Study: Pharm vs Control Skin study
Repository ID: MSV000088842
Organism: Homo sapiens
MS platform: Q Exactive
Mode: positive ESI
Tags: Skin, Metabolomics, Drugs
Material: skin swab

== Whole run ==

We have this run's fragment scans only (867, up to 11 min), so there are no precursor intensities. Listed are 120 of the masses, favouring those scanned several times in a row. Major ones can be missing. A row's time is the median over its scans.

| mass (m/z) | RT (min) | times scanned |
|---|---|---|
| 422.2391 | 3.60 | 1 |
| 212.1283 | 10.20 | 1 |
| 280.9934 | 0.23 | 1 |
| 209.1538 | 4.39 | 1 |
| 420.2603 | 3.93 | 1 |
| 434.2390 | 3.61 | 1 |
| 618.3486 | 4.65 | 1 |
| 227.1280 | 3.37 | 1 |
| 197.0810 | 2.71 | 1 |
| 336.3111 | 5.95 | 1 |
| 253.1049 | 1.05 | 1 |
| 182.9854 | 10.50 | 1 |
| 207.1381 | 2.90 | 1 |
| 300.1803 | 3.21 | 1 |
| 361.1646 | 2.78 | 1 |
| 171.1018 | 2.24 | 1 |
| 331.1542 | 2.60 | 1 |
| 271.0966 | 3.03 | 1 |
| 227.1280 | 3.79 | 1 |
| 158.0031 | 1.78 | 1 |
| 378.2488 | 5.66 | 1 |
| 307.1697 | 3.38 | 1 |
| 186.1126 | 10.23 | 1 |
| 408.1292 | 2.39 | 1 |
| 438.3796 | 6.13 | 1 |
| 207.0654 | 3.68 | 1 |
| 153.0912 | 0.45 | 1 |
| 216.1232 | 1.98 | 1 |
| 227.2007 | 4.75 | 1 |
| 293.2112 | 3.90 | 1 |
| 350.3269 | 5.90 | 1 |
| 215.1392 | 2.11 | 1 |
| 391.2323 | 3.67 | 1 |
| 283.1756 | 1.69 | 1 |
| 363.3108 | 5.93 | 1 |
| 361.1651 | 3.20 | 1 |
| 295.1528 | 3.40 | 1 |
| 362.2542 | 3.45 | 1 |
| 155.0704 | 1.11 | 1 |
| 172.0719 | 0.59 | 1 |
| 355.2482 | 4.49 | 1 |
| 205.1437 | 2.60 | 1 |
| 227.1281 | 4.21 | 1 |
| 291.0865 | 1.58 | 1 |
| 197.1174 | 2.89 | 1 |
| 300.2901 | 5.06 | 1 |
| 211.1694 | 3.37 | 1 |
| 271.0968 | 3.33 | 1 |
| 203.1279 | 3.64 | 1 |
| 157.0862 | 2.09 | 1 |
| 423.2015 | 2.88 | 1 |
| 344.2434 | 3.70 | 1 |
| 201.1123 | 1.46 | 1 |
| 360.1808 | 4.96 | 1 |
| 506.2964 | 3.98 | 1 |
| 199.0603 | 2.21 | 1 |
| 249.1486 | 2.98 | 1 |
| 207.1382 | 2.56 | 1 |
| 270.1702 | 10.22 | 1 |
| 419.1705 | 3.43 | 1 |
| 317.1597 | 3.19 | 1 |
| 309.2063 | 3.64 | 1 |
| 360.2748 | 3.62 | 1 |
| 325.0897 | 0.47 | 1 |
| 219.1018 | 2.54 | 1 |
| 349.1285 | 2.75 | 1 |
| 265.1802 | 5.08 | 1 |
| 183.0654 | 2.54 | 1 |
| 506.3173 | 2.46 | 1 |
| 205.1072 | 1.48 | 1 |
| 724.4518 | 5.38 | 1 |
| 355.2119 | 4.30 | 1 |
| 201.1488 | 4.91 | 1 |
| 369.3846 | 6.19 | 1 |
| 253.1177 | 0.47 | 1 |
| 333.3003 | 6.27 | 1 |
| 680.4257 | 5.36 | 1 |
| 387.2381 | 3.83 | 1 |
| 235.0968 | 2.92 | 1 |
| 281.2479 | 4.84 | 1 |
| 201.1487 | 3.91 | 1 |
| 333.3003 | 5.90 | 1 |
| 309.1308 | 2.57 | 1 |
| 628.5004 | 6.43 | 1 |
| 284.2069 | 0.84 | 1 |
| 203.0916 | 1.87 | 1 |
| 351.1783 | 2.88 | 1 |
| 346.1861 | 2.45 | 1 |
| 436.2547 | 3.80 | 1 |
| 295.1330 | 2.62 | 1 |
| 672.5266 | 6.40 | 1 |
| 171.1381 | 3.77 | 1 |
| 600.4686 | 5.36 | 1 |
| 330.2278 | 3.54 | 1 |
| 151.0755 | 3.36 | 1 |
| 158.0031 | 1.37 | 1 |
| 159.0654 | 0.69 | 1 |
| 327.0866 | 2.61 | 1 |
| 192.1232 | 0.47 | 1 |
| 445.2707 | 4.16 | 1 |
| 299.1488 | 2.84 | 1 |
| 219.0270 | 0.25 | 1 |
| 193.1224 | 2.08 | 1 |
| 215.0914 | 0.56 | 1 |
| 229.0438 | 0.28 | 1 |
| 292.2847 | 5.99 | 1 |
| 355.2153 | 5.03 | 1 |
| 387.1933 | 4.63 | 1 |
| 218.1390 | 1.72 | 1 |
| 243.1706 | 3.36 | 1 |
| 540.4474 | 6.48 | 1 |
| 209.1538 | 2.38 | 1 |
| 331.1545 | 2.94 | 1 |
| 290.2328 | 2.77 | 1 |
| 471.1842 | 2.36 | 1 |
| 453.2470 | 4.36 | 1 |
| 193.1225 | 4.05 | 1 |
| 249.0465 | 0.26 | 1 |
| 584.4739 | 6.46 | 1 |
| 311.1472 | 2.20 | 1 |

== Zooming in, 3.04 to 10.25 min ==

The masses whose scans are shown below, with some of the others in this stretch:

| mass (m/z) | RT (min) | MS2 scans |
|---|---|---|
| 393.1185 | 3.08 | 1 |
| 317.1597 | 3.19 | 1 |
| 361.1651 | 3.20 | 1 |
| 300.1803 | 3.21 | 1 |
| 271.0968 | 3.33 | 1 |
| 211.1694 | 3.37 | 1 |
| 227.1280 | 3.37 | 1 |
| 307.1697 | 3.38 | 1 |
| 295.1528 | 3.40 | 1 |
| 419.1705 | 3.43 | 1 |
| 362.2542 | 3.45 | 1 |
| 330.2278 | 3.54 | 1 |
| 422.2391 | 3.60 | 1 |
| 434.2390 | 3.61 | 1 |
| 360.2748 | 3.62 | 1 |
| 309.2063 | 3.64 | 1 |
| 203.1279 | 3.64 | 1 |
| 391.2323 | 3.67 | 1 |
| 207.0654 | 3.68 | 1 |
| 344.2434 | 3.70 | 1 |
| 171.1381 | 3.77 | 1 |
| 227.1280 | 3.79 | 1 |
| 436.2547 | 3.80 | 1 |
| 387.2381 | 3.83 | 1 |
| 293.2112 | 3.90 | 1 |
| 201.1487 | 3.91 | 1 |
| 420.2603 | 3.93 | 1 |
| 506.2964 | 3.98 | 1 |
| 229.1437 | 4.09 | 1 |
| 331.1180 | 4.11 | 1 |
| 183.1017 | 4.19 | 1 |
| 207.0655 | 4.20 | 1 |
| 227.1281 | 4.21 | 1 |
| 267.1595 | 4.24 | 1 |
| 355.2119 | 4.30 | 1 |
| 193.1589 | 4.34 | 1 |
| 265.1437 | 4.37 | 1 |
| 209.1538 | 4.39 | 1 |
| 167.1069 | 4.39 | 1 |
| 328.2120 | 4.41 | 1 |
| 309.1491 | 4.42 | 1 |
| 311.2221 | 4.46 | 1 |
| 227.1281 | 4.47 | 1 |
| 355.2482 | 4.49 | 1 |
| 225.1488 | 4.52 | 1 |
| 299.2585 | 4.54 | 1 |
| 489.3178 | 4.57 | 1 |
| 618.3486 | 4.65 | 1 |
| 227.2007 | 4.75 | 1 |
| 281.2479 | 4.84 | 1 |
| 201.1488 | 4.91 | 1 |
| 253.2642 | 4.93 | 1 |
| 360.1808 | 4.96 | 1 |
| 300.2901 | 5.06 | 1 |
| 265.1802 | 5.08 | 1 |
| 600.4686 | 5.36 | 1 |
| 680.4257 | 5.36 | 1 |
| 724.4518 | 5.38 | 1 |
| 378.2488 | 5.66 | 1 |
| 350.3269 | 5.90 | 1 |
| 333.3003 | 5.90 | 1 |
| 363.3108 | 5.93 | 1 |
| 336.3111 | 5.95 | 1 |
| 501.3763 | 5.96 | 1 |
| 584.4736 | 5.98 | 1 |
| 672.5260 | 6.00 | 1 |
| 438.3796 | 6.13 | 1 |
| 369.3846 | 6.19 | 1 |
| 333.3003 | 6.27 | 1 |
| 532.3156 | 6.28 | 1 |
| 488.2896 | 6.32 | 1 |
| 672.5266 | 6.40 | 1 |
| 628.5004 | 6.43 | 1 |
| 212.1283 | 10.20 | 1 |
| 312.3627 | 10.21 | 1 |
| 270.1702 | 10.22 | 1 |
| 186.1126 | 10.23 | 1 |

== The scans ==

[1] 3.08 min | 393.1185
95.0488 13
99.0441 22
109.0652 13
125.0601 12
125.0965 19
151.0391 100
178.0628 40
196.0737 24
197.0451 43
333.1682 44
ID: Ion C19H21O9+, likely [M+H]+ of C19H20O9; structure open.
Annotated peaks:
- 95.0488 C6H7O+
- 99.0441 C5H7O2+
- 109.0652 C7H9O+
- 125.0601 C7H9O2+
- 125.0965 C8H13O+
- 151.0391 C8H7O3+
- 178.0628 C10H10O3+•
- 196.0737 C10H12O4+•
- 197.0451 C9H9O5+

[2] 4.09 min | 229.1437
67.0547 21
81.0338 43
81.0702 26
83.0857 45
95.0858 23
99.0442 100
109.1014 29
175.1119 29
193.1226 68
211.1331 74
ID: Ion C12H21O4+, likely [M+H]+ of C12H20O4; structure open.
Annotated peaks:
- 67.0547 C5H7+
- 81.0338 C5H5O+
- 81.0702 C6H9+
- 83.0857 C6H11+
- 95.0858 C7H11+
- 99.0442 C5H7O2+
- 109.1014 C8H13+
- 175.1119 C12H15O+ loss of 3 H2O
- 193.1226 C12H17O2+ loss of 2 H2O
- 211.1331 C12H19O3+ loss of H2O

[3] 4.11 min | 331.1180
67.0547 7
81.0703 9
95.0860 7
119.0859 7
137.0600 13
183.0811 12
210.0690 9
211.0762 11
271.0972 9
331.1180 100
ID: Tentative composition C18H19O6+.
Annotated peaks:
- 67.0547 C5H7+
- 81.0703 C6H9+
- 95.0860 C7H11+
- 119.0859 C9H11+
- 137.0600 C8H9O2+
- 183.0811 C13H11O+
- 211.0762 C14H11O2+
- 271.0972 C16H15O4+ loss of C2H4O2
- 331.1180 C18H19O6+ (precursor)

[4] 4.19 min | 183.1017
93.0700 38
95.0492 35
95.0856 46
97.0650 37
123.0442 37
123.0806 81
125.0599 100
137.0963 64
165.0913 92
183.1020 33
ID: Ion formula C10H15O3+; adduct and structure open.
Annotated peaks:
- 93.0700 C7H9+ loss of C3H6O3
- 95.0492 C6H7O+ loss of C4H8O2
- 95.0856 C7H11+ loss of C3H4O3
- 97.0650 C6H9O+ loss of C4H6O2
- 123.0442 C7H7O2+ loss of C3H8O
- 123.0806 C8H11O+ loss of C2H4O2
- 125.0599 C7H9O2+ loss of C3H6O
- 137.0963 C9H13O+ loss of CH2O2
- 165.0913 C10H13O2+ loss of H2O
- 183.1020 C10H15O3+ (precursor)

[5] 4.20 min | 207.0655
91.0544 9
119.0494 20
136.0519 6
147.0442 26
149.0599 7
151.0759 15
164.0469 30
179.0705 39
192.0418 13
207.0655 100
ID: Ion C11H11O4+, likely [M+H]+ of C11H10O4; structure open.
Annotated peaks:
- 91.0544 C7H7+
- 119.0494 C8H7O+ loss of C3H4O3
- 136.0519 C8H8O2+•
- 147.0442 C9H7O2+ loss of C2H4O2
- 149.0599 C9H9O2+ loss of C2H2O2
- 151.0759 C9H11O2+ loss of C2O2
- 164.0469 C9H8O3+•
- 179.0705 C10H11O3+ loss of CO
- 192.0418 C10H8O4+•
- 207.0655 C11H11O4+ (precursor)

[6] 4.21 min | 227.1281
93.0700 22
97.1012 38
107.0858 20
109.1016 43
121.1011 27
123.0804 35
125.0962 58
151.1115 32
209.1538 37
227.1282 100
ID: Ion formula C12H19O4+; adduct and structure open.
Annotated peaks:
- 93.0700 C7H9+
- 97.1012 C7H13+
- 107.0858 C8H11+
- 109.1016 C8H13+
- 121.1011 C9H13+
- 123.0804 C8H11O+
- 125.0962 C8H13O+
- 151.1115 C10H15O+ loss of C2H4O3
- 227.1282 C12H19O4+ (precursor)

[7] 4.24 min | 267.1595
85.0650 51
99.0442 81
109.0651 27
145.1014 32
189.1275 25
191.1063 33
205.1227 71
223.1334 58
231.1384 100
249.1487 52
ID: Ion formula C15H23O4+; adduct and structure open.
Annotated peaks:
- 85.0650 C5H9O+
- 99.0442 C5H7O2+
- 109.0651 C7H9O+
- 145.1014 C11H13+
- 189.1275 C13H17O+ loss of C2H6O3
- 191.1063 C12H15O2+ loss of C3H8O2
- 205.1227 C13H17O2+ loss of C2H6O2
- 223.1334 C13H19O3+ loss of C2H4O
- 231.1384 C15H19O2+ loss of 2 H2O
- 249.1487 C15H21O3+ loss of H2O

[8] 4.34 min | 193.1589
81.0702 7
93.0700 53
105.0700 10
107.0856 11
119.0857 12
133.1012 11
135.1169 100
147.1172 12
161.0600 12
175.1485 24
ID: Ion C13H21O+, likely [M+H]+ of C13H20O; structure open.
Candidates for C13H20O [M+H]+, with the chance of each:
- 5% Ionone, CC(=O)C=CC1C(C)=CCCC1(C)C
- 5% 1-(3-methyl-6-prop-1-en-2-ylcyclohex-2-en-1-yl)propan-2-one, C=C(C)C1CCC(C)=CC1CC(C)=O
- 4% pseudoionone, CC(=O)C=CC=C(C)CCC=C(C)C
- 86% something else
Annotated peaks:
- 81.0702 C6H9+
- 93.0700 C7H9+
- 105.0700 C8H9+ loss of C5H12O
- 107.0856 C8H11+ loss of C5H10O
- 119.0857 C9H11+ loss of C4H10O
- 133.1012 C10H13+ loss of C3H8O
- 135.1169 C10H15+ loss of C3H6O
- 147.1172 C11H15+ loss of C2H6O
- 175.1485 C13H19+ loss of H2O

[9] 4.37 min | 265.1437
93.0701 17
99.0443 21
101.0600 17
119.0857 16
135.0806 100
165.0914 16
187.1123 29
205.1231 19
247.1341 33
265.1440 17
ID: Ion formula C15H21O4+; adduct and structure open.
Annotated peaks:
- 93.0701 C7H9+
- 99.0443 C5H7O2+
- 101.0600 C5H9O2+
- 119.0857 C9H11+
- 135.0806 C9H11O+
- 165.0914 C10H13O2+
- 187.1123 C13H15O+ loss of C2H6O3
- 205.1231 C13H17O2+ loss of C2H4O2
- 247.1341 C15H19O3+ loss of H2O
- 265.1440 C15H21O4+ (precursor)

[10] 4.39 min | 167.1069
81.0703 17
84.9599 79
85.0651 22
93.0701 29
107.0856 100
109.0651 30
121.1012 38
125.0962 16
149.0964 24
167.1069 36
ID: Ion formula C10H15O2+; adduct and structure open.
Annotated peaks:
- 81.0703 C6H9+ loss of C4H6O2
- 85.0651 C5H9O+ loss of C5H6O
- 93.0701 C7H9+ loss of C3H6O2
- 107.0856 C8H11+ loss of C2H4O2
- 109.0651 C7H9O+ loss of C3H6O
- 121.1012 C9H13+ loss of CH2O2
- 125.0962 C8H13O+ loss of C2H2O
- 149.0964 C10H13O+ loss of H2O
- 167.1069 C10H15O2+ (precursor)

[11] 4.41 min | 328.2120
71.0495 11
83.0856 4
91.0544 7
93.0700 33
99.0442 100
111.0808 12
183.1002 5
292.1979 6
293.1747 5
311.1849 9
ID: Ion formula C17H30NO5+; adduct and structure open. Likely class: Carboxylic acids and derivatives.
Annotated peaks:
- 71.0495 C4H7O+
- 83.0856 C6H11+
- 91.0544 C7H7+
- 93.0700 C7H9+
- 99.0442 C5H7O2+
- 111.0808 C7H11O+
- 293.1747 C17H25O4+ loss of H2O + NH3
- 311.1849 C17H27O5+ loss of NH3

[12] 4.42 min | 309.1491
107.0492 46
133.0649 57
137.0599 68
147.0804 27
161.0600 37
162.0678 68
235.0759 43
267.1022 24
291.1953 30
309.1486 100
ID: Ion formula C20H21O3+; adduct and structure open.
Annotated peaks:
- 107.0492 C7H7O+
- 133.0649 C9H9O+
- 137.0599 C8H9O2+
- 147.0804 C10H11O+
- 161.0600 C10H9O2+
- 162.0678 C10H10O2+•
- 235.0759 C16H11O2+ loss of C4H10O
- 267.1022 C17H15O3+ loss of C3H6
- 309.1486 C20H21O3+ (precursor)

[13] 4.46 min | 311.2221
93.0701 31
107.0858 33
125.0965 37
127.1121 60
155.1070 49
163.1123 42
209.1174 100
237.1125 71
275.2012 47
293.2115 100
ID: Ion formula C18H31O4+; adduct and structure open.
Annotated peaks:
- 93.0701 C7H9+
- 107.0858 C8H11+
- 125.0965 C8H13O+
- 127.1121 C8H15O+
- 155.1070 C9H15O2+
- 163.1123 C11H15O+
- 209.1174 C12H17O3+
- 275.2012 C18H27O2+ loss of 2 H2O
- 293.2115 C18H29O3+ loss of H2O

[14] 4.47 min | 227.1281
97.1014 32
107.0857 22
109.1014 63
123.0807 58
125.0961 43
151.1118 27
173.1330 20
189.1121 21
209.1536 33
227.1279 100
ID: Ion formula C12H19O4+; adduct and structure open.
Annotated peaks:
- 97.1014 C7H13+
- 107.0857 C8H11+
- 109.1014 C8H13+
- 123.0807 C8H11O+
- 125.0961 C8H13O+
- 151.1118 C10H15O+ loss of C2H4O3
- 189.1121 C9H17O4+ loss of C3H2
- 227.1279 C12H19O4+ (precursor)

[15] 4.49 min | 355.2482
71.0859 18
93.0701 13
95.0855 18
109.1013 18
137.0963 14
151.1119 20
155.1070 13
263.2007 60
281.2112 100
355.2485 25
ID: Ion C20H35O5+, likely [M+H]+ of C20H34O5; structure open.
Annotated peaks:
- 71.0859 C5H11+
- 93.0701 C7H9+
- 95.0855 C7H11+
- 109.1013 C8H13+
- 137.0963 C9H13O+
- 151.1119 C10H15O+
- 155.1070 C9H15O2+
- 263.2007 C17H27O2+ loss of C3H8O3
- 281.2112 C17H29O3+ loss of C3H6O2
- 355.2485 C20H35O5+ (precursor)

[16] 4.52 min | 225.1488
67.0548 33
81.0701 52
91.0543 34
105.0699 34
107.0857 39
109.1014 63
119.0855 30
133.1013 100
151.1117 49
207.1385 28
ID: Ion C13H21O3+, likely [M+H]+ of C13H20O3; structure open.
Annotated peaks:
- 67.0548 C5H7+
- 81.0701 C6H9+
- 91.0543 C7H7+
- 105.0699 C8H9+
- 107.0857 C8H11+
- 109.1014 C8H13+
- 119.0855 C9H11+
- 133.1013 C10H13+ loss of C3H8O3
- 151.1117 C10H15O+ loss of C3H6O2
- 207.1385 C13H19O2+ loss of H2O

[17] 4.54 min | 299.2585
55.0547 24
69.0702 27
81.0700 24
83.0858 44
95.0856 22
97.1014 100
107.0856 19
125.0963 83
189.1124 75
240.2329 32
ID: Ion formula C18H35O3+; adduct and structure open.
Annotated peaks:
- 55.0547 C4H7+
- 69.0702 C5H9+
- 81.0700 C6H9+
- 83.0858 C6H11+
- 95.0856 C7H11+
- 97.1014 C7H13+
- 107.0856 C8H11+
- 125.0963 C8H13O+

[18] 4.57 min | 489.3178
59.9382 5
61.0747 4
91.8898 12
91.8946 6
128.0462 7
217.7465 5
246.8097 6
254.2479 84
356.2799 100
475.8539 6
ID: Ranked ion formulas (unconfirmed): C24H45N2O8+, score 0.27. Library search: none.

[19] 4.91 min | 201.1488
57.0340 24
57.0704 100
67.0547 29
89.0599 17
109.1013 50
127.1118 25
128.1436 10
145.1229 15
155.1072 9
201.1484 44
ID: Ion formula C11H21O3+; adduct and structure open.
Annotated peaks:
- 57.0340 C3H5O+
- 57.0704 C4H9+
- 67.0547 C5H7+
- 109.1013 C8H13+ loss of C3H8O3
- 127.1118 C8H15O+ loss of C3H6O2
- 145.1229 C8H17O2+ loss of C3H4O
- 155.1072 C9H15O2+ loss of C2H6O
- 201.1484 C11H21O3+ (precursor)

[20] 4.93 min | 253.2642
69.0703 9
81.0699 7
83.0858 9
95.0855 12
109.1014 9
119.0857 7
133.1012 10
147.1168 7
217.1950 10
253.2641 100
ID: Low-mass fragments fit 109.1014 C8H13+, 95.0855 C7H11+, 83.0858 C6H11+, 81.0699 C6H9+, 69.0703 C5H9+. No formula scored well. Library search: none.

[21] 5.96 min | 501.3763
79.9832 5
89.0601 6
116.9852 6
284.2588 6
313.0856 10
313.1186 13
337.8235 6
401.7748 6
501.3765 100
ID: Ion formula C26H54NaO7+; adduct and structure open. Another ion of the same compound would help confirm this.

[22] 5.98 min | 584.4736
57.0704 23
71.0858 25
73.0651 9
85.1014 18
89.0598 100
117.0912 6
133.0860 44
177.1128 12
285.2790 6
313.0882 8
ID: Tentatively CCCCCCCCCCCCCCOCCOCCOCCOCCOCCOCCOCCOCCO or a related isomer (C30H62O9, [M+NH4]+).
Candidates for C30H62O9 [M+NH4]+, with the chance of each:
- 44% CCCCCCCCCCCCCCOCCOCCOCCOCCOCCOCCOCCOCCO
- 56% something else
Annotated peaks:
- 57.0704 C4H9+
- 71.0858 C5H11+
- 73.0651 C4H9O+
- 85.1014 C6H13+
- 89.0598 C4H9O2+
- 117.0912 C6H13O2+
- 133.0860 C6H13O3+
- 177.1128 C8H17O4+
- 285.2790 C18H37O2+

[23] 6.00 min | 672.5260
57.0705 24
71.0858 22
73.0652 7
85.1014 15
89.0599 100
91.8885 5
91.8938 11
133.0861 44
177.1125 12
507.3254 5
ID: Tentatively CCCCCCCCCCCCCCOCCOCCOCCOCCOCCOCCOCCOCCOCCOCCO or a related isomer (C34H70O11, [M+NH4]+). Likely class: Organooxygen compounds.
Annotated peaks:
- 57.0705 C4H9+
- 71.0858 C5H11+
- 73.0652 C4H9O+
- 85.1014 C6H13+
- 89.0599 C4H9O2+
- 133.0861 C6H13O3+
- 177.1125 C8H17O4+

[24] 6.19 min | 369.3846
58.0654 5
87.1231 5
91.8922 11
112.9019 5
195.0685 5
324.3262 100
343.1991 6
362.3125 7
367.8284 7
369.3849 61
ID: Ion C23H49N2O+, likely [M+H]+ of C23H48N2O; structure open.
Candidates for C23H48N2O [M+H]+, with the chance of each:
- 49% Stearamidopropyl dimethylamine, CCCCCCCCCCCCCCCCCC(=O)NCCCN(C)C
- 9% N-[3-(dimethylamino)propyl]-16-methylheptadecanamide, CC(C)CCCCCCCCCCCCCCC(=O)NCCCN(C)C
- 3% N-[1-(dimethylamino)propan-2-yl]octadecanamide, CCCCCCCCCCCCCCCCCC(=O)NC(C)CN(C)C
- 39% something else
Annotated peaks:
- 58.0654 C3H8N+
- 324.3262 C21H42NO+ loss of C2H7N
- 369.3849 C23H49N2O+ (precursor)

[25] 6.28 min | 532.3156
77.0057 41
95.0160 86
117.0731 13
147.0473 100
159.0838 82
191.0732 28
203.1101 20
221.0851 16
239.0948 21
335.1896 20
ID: Ranked ion formulas (unconfirmed): C23H50NO10S+, score 0.11. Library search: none.

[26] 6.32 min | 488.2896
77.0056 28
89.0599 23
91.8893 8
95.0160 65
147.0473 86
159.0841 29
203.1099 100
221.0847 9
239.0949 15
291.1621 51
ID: Low-mass fragments fit 89.0599 C4H9O2+. Often a marker: 89.0599 (polyethylene glycol unit); isomers are possible. No formula scored well. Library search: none.

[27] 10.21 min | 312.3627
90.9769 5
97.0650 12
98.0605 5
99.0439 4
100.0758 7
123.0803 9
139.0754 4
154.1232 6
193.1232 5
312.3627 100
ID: Low-mass fragments fit 100.0758 C5H10NO+, 99.0439 C5H7O2+, 98.0605 C5H8NO+, 97.0650 C6H9O+. No formula scored well. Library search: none.

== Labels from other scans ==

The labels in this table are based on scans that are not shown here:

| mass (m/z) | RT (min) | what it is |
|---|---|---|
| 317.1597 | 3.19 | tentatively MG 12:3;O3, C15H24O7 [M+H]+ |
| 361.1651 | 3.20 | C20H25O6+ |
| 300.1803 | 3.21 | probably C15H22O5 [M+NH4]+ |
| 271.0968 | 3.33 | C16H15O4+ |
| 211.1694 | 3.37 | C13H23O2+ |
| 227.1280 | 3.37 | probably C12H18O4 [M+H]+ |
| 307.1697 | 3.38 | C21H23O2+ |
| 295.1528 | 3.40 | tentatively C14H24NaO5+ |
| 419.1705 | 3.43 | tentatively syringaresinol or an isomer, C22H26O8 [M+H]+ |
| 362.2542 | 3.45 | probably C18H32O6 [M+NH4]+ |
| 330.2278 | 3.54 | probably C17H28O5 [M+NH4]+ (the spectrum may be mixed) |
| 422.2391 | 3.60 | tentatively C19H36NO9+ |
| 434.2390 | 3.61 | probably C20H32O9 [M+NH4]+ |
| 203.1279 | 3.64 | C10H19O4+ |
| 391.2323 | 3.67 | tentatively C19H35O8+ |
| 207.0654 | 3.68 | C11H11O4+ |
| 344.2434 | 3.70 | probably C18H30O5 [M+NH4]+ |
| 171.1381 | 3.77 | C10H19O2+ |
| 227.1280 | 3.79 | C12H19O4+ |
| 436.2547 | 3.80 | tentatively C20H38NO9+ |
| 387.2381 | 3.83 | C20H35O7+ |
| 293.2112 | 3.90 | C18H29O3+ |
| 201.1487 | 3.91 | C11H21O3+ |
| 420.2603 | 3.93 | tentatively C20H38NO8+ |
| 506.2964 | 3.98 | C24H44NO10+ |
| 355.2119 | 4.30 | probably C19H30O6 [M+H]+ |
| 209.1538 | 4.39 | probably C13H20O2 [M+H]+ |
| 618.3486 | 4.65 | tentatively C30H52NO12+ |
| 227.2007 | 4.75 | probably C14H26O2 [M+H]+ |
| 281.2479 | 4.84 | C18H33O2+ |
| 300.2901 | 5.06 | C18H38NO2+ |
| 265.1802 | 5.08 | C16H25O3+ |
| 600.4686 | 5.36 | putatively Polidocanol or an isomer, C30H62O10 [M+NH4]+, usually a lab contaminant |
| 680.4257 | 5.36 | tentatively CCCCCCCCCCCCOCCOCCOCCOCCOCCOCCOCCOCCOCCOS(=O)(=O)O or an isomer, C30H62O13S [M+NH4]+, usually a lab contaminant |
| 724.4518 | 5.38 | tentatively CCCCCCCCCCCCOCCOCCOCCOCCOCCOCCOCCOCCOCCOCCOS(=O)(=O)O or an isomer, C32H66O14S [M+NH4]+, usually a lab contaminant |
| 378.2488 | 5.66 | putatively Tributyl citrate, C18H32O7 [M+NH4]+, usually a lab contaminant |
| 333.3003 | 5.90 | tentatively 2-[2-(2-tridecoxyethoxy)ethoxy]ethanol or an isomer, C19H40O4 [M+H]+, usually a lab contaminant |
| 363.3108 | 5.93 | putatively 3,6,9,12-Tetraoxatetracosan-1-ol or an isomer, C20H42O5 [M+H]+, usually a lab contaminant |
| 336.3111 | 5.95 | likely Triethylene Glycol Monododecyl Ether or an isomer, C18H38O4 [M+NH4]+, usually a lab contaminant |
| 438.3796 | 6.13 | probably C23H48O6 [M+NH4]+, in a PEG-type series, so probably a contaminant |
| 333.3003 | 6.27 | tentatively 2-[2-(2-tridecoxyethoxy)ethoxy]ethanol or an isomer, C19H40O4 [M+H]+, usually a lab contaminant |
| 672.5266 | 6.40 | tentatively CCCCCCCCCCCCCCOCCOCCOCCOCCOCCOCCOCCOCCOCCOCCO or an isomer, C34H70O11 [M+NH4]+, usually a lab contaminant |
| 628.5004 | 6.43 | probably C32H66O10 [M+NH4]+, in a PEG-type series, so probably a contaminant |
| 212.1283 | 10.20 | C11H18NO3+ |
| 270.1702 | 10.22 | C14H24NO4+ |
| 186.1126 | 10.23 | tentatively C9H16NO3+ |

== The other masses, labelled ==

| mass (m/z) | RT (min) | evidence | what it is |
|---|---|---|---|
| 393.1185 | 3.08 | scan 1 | probably C19H20O9 [M+H]+ |
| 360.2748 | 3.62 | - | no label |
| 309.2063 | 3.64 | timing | probably [M+H-H2O]+ of the molecule that gives 344.2434 (C18H30O5) |
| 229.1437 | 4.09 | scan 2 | probably C12H20O4 [M+H]+ |
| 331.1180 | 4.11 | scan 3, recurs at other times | tentatively C18H19O6+ (perhaps background, or a peak's tail) |
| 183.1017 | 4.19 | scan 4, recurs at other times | C10H15O3+ (perhaps background, or a peak's tail) |
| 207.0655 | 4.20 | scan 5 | probably C11H10O4 [M+H]+ |
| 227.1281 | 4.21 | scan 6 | C12H19O4+ |
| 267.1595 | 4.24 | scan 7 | C15H23O4+ |
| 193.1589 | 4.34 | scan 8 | probably C13H20O [M+H]+ |
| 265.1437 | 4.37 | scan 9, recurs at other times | C15H21O4+ (perhaps background, or a peak's tail) |
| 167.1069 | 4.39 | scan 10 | C10H15O2+ |
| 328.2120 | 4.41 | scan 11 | C17H30NO5+ |
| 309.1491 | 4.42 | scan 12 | C20H21O3+ |
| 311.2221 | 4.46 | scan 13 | C18H31O4+ |
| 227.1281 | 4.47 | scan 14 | C12H19O4+ |
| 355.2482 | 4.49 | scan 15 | probably C20H34O5 [M+H]+ |
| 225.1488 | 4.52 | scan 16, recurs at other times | probably C13H20O3 [M+H]+ (perhaps background, or a peak's tail) |
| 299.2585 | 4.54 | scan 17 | C18H35O3+ |
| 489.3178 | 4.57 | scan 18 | no label |
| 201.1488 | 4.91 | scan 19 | C11H21O3+ |
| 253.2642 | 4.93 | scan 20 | no label |
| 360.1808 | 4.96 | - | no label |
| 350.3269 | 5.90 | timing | probably [M+NH4]+ of the molecule that gives 333.3003 (tentatively 2-[2-(2-tridecoxyethoxy)ethoxy]ethanol or an isomer), usually a lab contaminant |
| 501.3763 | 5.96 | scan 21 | probably C26H54NaO7+ |
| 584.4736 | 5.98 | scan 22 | tentatively CCCCCCCCCCCCCCOCCOCCOCCOCCOCCOCCOCCOCCO or an isomer, C30H62O9 [M+NH4]+, usually a lab contaminant |
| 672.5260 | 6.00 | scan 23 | tentatively CCCCCCCCCCCCCCOCCOCCOCCOCCOCCOCCOCCOCCOCCOCCO or an isomer, C34H70O11 [M+NH4]+, usually a lab contaminant |
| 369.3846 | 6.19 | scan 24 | probably C23H48N2O [M+H]+ |
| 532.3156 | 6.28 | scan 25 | no label |
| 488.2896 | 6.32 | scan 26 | no label |
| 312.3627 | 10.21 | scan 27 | no label |

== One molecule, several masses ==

- At 3.70 min, 2 masses probably come from one molecule, C18H30O5: 344.2434 [M+NH4]+ and 309.2063 [M+H-H2O]+.
- At 5.90 min, 2 masses probably come from one molecule, tentatively 2-[2-(2-tridecoxyethoxy)ethoxy]ethanol or an isomer (C19H40O4), usually a lab contaminant: 333.3003 [M+H]+ and 350.3269 [M+NH4]+.